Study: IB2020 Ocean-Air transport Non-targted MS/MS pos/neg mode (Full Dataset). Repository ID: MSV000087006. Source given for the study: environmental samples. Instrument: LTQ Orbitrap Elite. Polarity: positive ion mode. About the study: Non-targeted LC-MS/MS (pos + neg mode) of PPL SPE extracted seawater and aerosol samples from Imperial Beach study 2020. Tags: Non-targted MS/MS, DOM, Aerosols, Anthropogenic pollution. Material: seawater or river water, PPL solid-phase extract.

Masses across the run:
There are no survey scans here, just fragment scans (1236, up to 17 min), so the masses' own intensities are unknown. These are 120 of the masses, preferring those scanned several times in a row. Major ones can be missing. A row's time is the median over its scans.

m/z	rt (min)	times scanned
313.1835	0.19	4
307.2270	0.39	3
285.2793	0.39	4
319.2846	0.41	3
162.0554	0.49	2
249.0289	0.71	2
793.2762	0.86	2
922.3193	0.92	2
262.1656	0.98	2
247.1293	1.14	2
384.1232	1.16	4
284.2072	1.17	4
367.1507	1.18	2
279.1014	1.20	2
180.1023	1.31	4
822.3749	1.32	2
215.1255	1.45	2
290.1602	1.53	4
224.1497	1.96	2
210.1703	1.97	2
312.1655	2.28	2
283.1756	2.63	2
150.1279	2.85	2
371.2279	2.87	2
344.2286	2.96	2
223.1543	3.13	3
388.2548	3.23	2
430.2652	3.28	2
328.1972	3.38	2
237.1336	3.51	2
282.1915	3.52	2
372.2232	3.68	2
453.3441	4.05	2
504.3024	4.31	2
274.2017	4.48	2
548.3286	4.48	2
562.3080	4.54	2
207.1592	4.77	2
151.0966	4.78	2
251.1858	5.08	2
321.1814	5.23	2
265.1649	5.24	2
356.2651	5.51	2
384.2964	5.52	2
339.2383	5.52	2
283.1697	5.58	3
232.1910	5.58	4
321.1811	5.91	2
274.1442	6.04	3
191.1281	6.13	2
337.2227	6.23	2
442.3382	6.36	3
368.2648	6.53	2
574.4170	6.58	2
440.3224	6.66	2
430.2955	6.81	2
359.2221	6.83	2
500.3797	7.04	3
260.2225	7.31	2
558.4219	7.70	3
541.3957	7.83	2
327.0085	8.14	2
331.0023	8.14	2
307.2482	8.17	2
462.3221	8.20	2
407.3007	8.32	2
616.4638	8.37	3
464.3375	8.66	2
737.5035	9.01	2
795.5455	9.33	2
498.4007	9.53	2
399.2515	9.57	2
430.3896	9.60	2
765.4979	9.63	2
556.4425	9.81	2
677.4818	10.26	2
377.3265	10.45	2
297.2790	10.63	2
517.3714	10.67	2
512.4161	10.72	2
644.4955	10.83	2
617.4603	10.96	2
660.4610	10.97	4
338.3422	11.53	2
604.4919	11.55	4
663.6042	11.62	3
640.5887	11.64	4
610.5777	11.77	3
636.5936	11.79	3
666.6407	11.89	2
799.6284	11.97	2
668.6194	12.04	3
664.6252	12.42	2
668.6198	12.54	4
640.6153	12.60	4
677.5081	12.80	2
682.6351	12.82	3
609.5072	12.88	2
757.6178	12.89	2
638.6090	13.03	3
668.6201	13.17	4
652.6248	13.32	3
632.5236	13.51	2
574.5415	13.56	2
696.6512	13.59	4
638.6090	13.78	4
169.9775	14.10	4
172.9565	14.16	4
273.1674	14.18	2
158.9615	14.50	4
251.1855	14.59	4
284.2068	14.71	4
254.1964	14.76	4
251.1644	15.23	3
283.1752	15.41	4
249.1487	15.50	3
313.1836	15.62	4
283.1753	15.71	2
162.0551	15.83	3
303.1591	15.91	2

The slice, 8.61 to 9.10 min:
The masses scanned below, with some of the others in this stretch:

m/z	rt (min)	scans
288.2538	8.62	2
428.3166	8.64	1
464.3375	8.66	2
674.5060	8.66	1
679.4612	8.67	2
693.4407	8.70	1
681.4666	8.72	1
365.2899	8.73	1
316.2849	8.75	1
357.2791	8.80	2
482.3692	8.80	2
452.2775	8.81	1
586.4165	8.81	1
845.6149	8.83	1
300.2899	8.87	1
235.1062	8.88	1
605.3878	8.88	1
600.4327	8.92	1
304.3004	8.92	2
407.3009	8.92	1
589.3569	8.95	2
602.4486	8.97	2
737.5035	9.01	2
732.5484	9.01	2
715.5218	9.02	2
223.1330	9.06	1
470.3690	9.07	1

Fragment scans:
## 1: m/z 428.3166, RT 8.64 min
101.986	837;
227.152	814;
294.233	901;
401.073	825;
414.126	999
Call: Best ion formula, uncertain: C27H42NO3+.

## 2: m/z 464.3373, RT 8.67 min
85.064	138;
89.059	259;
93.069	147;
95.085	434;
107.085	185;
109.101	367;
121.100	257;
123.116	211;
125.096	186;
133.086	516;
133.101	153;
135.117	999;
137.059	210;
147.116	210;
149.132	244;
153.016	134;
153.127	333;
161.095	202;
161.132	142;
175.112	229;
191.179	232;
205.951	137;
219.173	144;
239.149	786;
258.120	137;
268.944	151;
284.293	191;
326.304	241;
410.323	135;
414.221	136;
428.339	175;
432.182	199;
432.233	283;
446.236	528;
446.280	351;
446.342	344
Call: Best ion formula, uncertain: C27H46NO5+.
Peak formulas, by exact mass:
326.304 = C20H40NO2+
284.293 = C18H38NO+
219.173 = C15H23O+
191.179 = C14H23+
161.132 = C12H17+
161.095 = C11H13O+
153.127 = C10H17O+
149.132 = C11H17+
147.116 = C11H15+
137.059 = C8H9O2+
135.117 = C10H15+
133.101 = C10H13+
125.096 = C8H13O+
123.116 = C9H15+
121.100 = C9H13+
109.101 = C8H13+
107.085 = C8H11+
95.085 = C7H11+
93.069 = C7H9+
85.064 = C5H9O+

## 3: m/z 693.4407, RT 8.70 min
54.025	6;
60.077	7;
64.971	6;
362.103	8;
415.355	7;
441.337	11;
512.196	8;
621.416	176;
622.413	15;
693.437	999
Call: C33H66NaO13+; most likely C33H66O13 as [M+Na]+. No structure assigned. Another ion of the same compound would help confirm this.
Peak formulas, by exact mass:
693.437 = C33H66NaO13+ precursor
621.416 = C30H62NaO11+ loss of C3H4O2

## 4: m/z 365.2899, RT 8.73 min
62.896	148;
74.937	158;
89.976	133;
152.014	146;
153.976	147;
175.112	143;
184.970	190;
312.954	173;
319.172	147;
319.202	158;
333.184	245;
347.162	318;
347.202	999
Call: Best ion formula, uncertain: C19H41O6+. A better scan would help confirm this.

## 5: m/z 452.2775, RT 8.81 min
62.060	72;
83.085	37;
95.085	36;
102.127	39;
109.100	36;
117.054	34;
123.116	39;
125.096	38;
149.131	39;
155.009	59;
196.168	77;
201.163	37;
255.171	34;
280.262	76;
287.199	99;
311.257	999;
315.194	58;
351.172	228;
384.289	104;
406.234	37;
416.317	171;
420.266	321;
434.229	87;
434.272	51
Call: Level 3: LPE 16:1 | C21H42NO7P | [M+H]+.
Peak formulas, by exact mass:
315.194 = C20H27O3+
311.257 = C19H35O3+
287.199 = C19H27O2+
280.262 = C18H34NO+
196.168 = C12H22NO+
155.009 = C3H8O5P+
62.060 = C2H8NO+

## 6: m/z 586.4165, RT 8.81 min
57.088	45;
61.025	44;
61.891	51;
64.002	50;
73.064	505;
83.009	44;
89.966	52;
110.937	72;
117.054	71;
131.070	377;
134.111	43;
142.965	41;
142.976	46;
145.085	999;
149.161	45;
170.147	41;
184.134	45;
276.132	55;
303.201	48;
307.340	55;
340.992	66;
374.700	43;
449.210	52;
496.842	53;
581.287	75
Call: C28H60NO11+; most likely C28H56O11 as [M+NH4]+. No structure assigned. A better scan would help confirm this.
Peak formulas, by exact mass:
145.085 = C7H13O3+
131.070 = C6H11O3+
117.054 = C5H9O3+
73.064 = C4H9O+

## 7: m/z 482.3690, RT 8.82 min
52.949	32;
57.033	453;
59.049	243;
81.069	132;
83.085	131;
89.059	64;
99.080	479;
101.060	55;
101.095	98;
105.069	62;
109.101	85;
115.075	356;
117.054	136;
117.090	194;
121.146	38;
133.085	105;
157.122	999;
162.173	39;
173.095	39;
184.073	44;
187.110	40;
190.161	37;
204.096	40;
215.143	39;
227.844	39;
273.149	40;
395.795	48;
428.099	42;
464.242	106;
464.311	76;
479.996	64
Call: C24H52NO8+; most likely C24H48O8 as [M+NH4]+. No structure assigned.
Possible structures for C24H48O8 [M+NH4]+ (probability):
C=CCOCC(C)OCC(C)OCC(C)OCC(C)OCC(C)OCC(C)OCC(C)O (in silico), p=0.22
something else, p=0.78
Peak formulas, by exact mass:
157.122 = C9H17O2+
133.085 = C6H13O3+
117.090 = C6H13O2+
117.054 = C5H9O3+
115.075 = C6H11O2+
109.101 = C8H13+
105.069 = C8H9+
101.095 = C6H13O+
101.060 = C5H9O2+
99.080 = C6H11O+
89.059 = C4H9O2+
83.085 = C6H11+
81.069 = C6H9+
59.049 = C3H7O+
57.033 = C3H5O+

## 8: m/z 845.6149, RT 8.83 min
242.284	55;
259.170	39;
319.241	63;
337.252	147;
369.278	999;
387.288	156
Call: The ion is C50H85O10+.
Peak formulas, by exact mass:
387.288 = C25H39O3+
369.278 = C25H37O2+
319.241 = C24H31+

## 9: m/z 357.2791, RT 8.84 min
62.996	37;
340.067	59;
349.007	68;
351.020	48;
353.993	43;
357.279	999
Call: The ion is C24H37O2+. A better scan would help confirm this.

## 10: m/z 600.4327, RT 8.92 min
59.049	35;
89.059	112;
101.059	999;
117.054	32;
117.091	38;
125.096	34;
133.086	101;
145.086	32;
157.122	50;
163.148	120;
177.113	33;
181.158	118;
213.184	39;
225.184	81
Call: C29H62NO11+; most likely C29H58O11 as [M+NH4]+. No structure assigned.
Possible structures for C29H58O11 [M+NH4]+ (probability):
COC(=O)CCCCCCCCCCCOCCOCCOCCOCCOCCOCCOCCOCCO (in silico), p=0.13
something else, p=0.87
Peak formulas, by exact mass:
225.184 = C14H25O2+
181.158 = C12H21O+
163.148 = C12H19+
157.122 = C9H17O2+
133.086 = C6H13O3+
101.059 = C5H9O2+
89.059 = C4H9O2+

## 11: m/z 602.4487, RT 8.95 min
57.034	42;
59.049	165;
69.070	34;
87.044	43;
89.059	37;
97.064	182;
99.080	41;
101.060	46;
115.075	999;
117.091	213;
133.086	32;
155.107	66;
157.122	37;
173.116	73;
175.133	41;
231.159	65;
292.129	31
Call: Best ion formula, uncertain: C29H64NO11+.
Possible structures for C29H60O11 [M+NH4]+ (probability):
CC(O)COC(C)COC(C)COC(C)COC(C)COC(C)COC(C)COC(C)COC(C)COCCO (in silico), p=0.06
CC(CO)OCC(C)OCC(C)OCC(C)OCC(C)OCC(C)OCC(C)OCC(C)OCC(C)OCCO (in silico), p=0.05
CCOCC(O)COC(C)COC(C)COC(C)COC(C)COC(C)COC(C)COC(C)COC(C)CO, p=0.04
CC(O)COC(C)COC(C)COC(C)COC(C)COC(C)COC(C)COC(C)COC(C)COC(C)O (in silico), p=0.03
something else, p=0.82
Peak formulas, by exact mass:
231.159 = C12H23O4+
175.133 = C9H19O3+
173.116 = C9H17O3+
155.107 = C9H15O2+
117.091 = C6H13O2+
115.075 = C6H11O2+
101.060 = C5H9O2+
99.080 = C6H11O+
97.064 = C6H9O+
87.044 = C4H7O2+
59.049 = C3H7O+
57.034 = C3H5O+

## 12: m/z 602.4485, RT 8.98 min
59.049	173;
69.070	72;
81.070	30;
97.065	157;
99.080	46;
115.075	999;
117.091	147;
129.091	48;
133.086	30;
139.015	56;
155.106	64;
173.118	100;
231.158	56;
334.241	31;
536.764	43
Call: Best ion formula, uncertain: C29H64NO11+.
Possible structures for C29H60O11 [M+NH4]+ (probability):
CC(O)COC(C)COC(C)COC(C)COC(C)COC(C)COC(C)COC(C)COC(C)COCCO (in silico), p=0.06
CC(CO)OCC(C)OCC(C)OCC(C)OCC(C)OCC(C)OCC(C)OCC(C)OCC(C)OCCO (in silico), p=0.05
CCOCC(O)COC(C)COC(C)COC(C)COC(C)COC(C)COC(C)COC(C)COC(C)CO, p=0.04
CC(O)COC(C)COC(C)COC(C)COC(C)COC(C)COC(C)COC(C)COC(C)COC(C)O (in silico), p=0.03
something else, p=0.82
Peak formulas, by exact mass:
231.158 = C12H23O4+
155.106 = C9H15O2+
129.091 = C7H13O2+
117.091 = C6H13O2+
115.075 = C6H11O2+
99.080 = C6H11O+
97.065 = C6H9O+
69.070 = C5H9+
59.049 = C3H7O+

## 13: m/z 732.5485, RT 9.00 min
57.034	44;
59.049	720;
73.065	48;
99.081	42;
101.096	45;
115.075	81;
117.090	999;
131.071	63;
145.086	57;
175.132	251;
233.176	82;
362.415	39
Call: C36H74O13, seen as [M+NH4]+; assigned to PPG (12), CC(O)COC(C)COC(C)COC(C)COC(C)COC(C)COC(C)COC(C)COC(C)COC(C)COC(C)COC(C)CO.
Possible structures for C36H74O13 [M+NH4]+ (probability):
PPG (12), CC(O)COC(C)COC(C)COC(C)COC(C)COC(C)COC(C)COC(C)COC(C)COC(C)COC(C)COC(C)CO, p=0.93
something else, p=0.07
Peak formulas, by exact mass:
175.132 = C9H19O3+
145.086 = C7H13O3+
131.071 = C6H11O3+
117.090 = C6H13O2+
115.075 = C6H11O2+
101.096 = C6H13O+
99.081 = C6H11O+
73.065 = C4H9O+
59.049 = C3H7O+
57.034 = C3H5O+

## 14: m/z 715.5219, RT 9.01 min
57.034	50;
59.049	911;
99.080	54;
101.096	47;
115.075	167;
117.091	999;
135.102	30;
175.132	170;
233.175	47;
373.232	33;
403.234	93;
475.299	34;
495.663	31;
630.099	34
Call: Appears at about the same time as scan 13, and together they fit one molecule, C36H74O13, as [M+NH4]+ there and [M+H]+ here. C36H74O13, seen as [M+H]+; assigned to PPG (12), CC(O)COC(C)COC(C)COC(C)COC(C)COC(C)COC(C)COC(C)COC(C)COC(C)COC(C)COC(C)CO.
Possible structures for C36H74O13 [M+H]+ (probability):
PPG (12), CC(O)COC(C)COC(C)COC(C)COC(C)COC(C)COC(C)COC(C)COC(C)COC(C)COC(C)COC(C)CO, p=0.94
something else, p=0.06
Peak formulas, by exact mass:
233.175 = C12H25O4+
175.132 = C9H19O3+
117.091 = C6H13O2+
115.075 = C6H11O2+
101.096 = C6H13O+
99.080 = C6H11O+
59.049 = C3H7O+
57.034 = C3H5O+

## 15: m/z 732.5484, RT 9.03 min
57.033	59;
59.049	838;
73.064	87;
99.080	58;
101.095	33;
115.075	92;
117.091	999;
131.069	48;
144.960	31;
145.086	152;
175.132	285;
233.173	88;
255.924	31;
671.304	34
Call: C36H74O13, seen as [M+NH4]+; assigned to PPG (12), CC(O)COC(C)COC(C)COC(C)COC(C)COC(C)COC(C)COC(C)COC(C)COC(C)COC(C)COC(C)CO.
Possible structures for C36H74O13 [M+NH4]+ (probability):
PPG (12), CC(O)COC(C)COC(C)COC(C)COC(C)COC(C)COC(C)COC(C)COC(C)COC(C)COC(C)COC(C)CO, p=0.92
something else, p=0.08
Peak formulas, by exact mass:
233.173 = C12H25O4+
175.132 = C9H19O3+
145.086 = C7H13O3+
131.069 = C6H11O3+
117.091 = C6H13O2+
115.075 = C6H11O2+
99.080 = C6H11O+
73.064 = C4H9O+
59.049 = C3H7O+
57.033 = C3H5O+

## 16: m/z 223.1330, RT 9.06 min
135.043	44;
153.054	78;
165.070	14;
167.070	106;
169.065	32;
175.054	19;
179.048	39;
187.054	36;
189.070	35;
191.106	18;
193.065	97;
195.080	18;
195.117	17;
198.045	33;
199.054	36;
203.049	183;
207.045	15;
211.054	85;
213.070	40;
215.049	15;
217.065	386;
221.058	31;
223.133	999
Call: The ion is C13H19O3+. A better scan would help confirm this.

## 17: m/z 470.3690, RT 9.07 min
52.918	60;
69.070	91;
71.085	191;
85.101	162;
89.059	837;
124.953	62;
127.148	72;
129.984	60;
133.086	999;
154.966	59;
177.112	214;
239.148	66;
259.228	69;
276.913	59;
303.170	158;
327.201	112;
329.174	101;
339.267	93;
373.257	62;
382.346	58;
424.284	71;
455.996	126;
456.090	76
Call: [M+NH4]+ of C23H48O8; best candidate, uncertain: CCCCCCCCCOCCOCCOCCOCCOCCOCCOCCO. Likely class: Organooxygen compounds.
Possible structures for C23H48O8 [M+NH4]+ (probability):
CCCCCCCCCOCCOCCOCCOCCOCCOCCOCCO, p=0.56
something else, p=0.44
Peak formulas, by exact mass:
327.201 = C14H31O8+
239.148 = C10H23O6+
177.112 = C8H17O4+
133.086 = C6H13O3+
127.148 = C9H19+
89.059 = C4H9O2+
85.101 = C6H13+
71.085 = C5H11+
69.070 = C5H9+

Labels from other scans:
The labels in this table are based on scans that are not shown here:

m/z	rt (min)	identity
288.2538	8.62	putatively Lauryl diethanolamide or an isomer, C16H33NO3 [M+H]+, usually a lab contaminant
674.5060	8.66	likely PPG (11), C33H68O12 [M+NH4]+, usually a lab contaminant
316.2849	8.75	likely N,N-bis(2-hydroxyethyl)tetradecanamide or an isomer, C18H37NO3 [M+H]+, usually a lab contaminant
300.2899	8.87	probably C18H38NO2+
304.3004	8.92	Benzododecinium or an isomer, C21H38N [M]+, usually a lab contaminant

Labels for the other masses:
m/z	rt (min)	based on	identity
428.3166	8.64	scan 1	tentatively C27H42NO3+
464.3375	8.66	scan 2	tentatively C27H46NO5+
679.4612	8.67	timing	probably [M+Na]+ of the molecule that gives 674.5060 (likely PPG (11)), usually a lab contaminant
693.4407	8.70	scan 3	probably C33H66O13 [M+Na]+
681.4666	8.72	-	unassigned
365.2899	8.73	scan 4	tentatively C19H41O6+
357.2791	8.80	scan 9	probably C24H37O2+
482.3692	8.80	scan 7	probably C24H48O8 [M+NH4]+
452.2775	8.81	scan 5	LPE 16:1, C21H42NO7P [M+H]+
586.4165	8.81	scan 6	probably C28H56O11 [M+NH4]+
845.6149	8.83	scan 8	C50H85O10+
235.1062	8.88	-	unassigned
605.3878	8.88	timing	probably [M+Na]+ of the molecule that gives 600.4327 (C29H58O11)
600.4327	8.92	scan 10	probably C29H58O11 [M+NH4]+
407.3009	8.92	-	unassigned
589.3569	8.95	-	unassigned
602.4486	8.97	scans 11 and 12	tentatively C29H64NO11+
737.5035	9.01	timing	probably [M+Na]+ of the molecule that gives 715.5218 (PPG (12)), usually a lab contaminant
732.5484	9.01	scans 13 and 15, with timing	probably [M+NH4]+ of the molecule that gives 715.5218 (PPG (12)), usually a lab contaminant
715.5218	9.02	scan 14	PPG (12), C36H74O13 [M+H]+, usually a lab contaminant
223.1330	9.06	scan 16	probably C13H19O3+
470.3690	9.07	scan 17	tentatively CCCCCCCCCOCCOCCOCCOCCOCCOCCOCCO, C23H48O8 [M+NH4]+, usually a lab contaminant

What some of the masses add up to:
- At 8.66 min, 2 masses probably come from one molecule, likely PPG (11) (C33H68O12), usually a lab contaminant: 674.5060 [M+NH4]+ and 679.4612 [M+Na]+.
- At 8.92 min, 2 masses probably come from one molecule, C29H58O11: 600.4327 [M+NH4]+ and 605.3878 [M+Na]+.
- At 9.02 min, 3 masses probably come from one molecule, PPG (12) (C36H74O13), usually a lab contaminant: 715.5218 [M+H]+, 737.5035 [M+Na]+ and 732.5484 [M+NH4]+.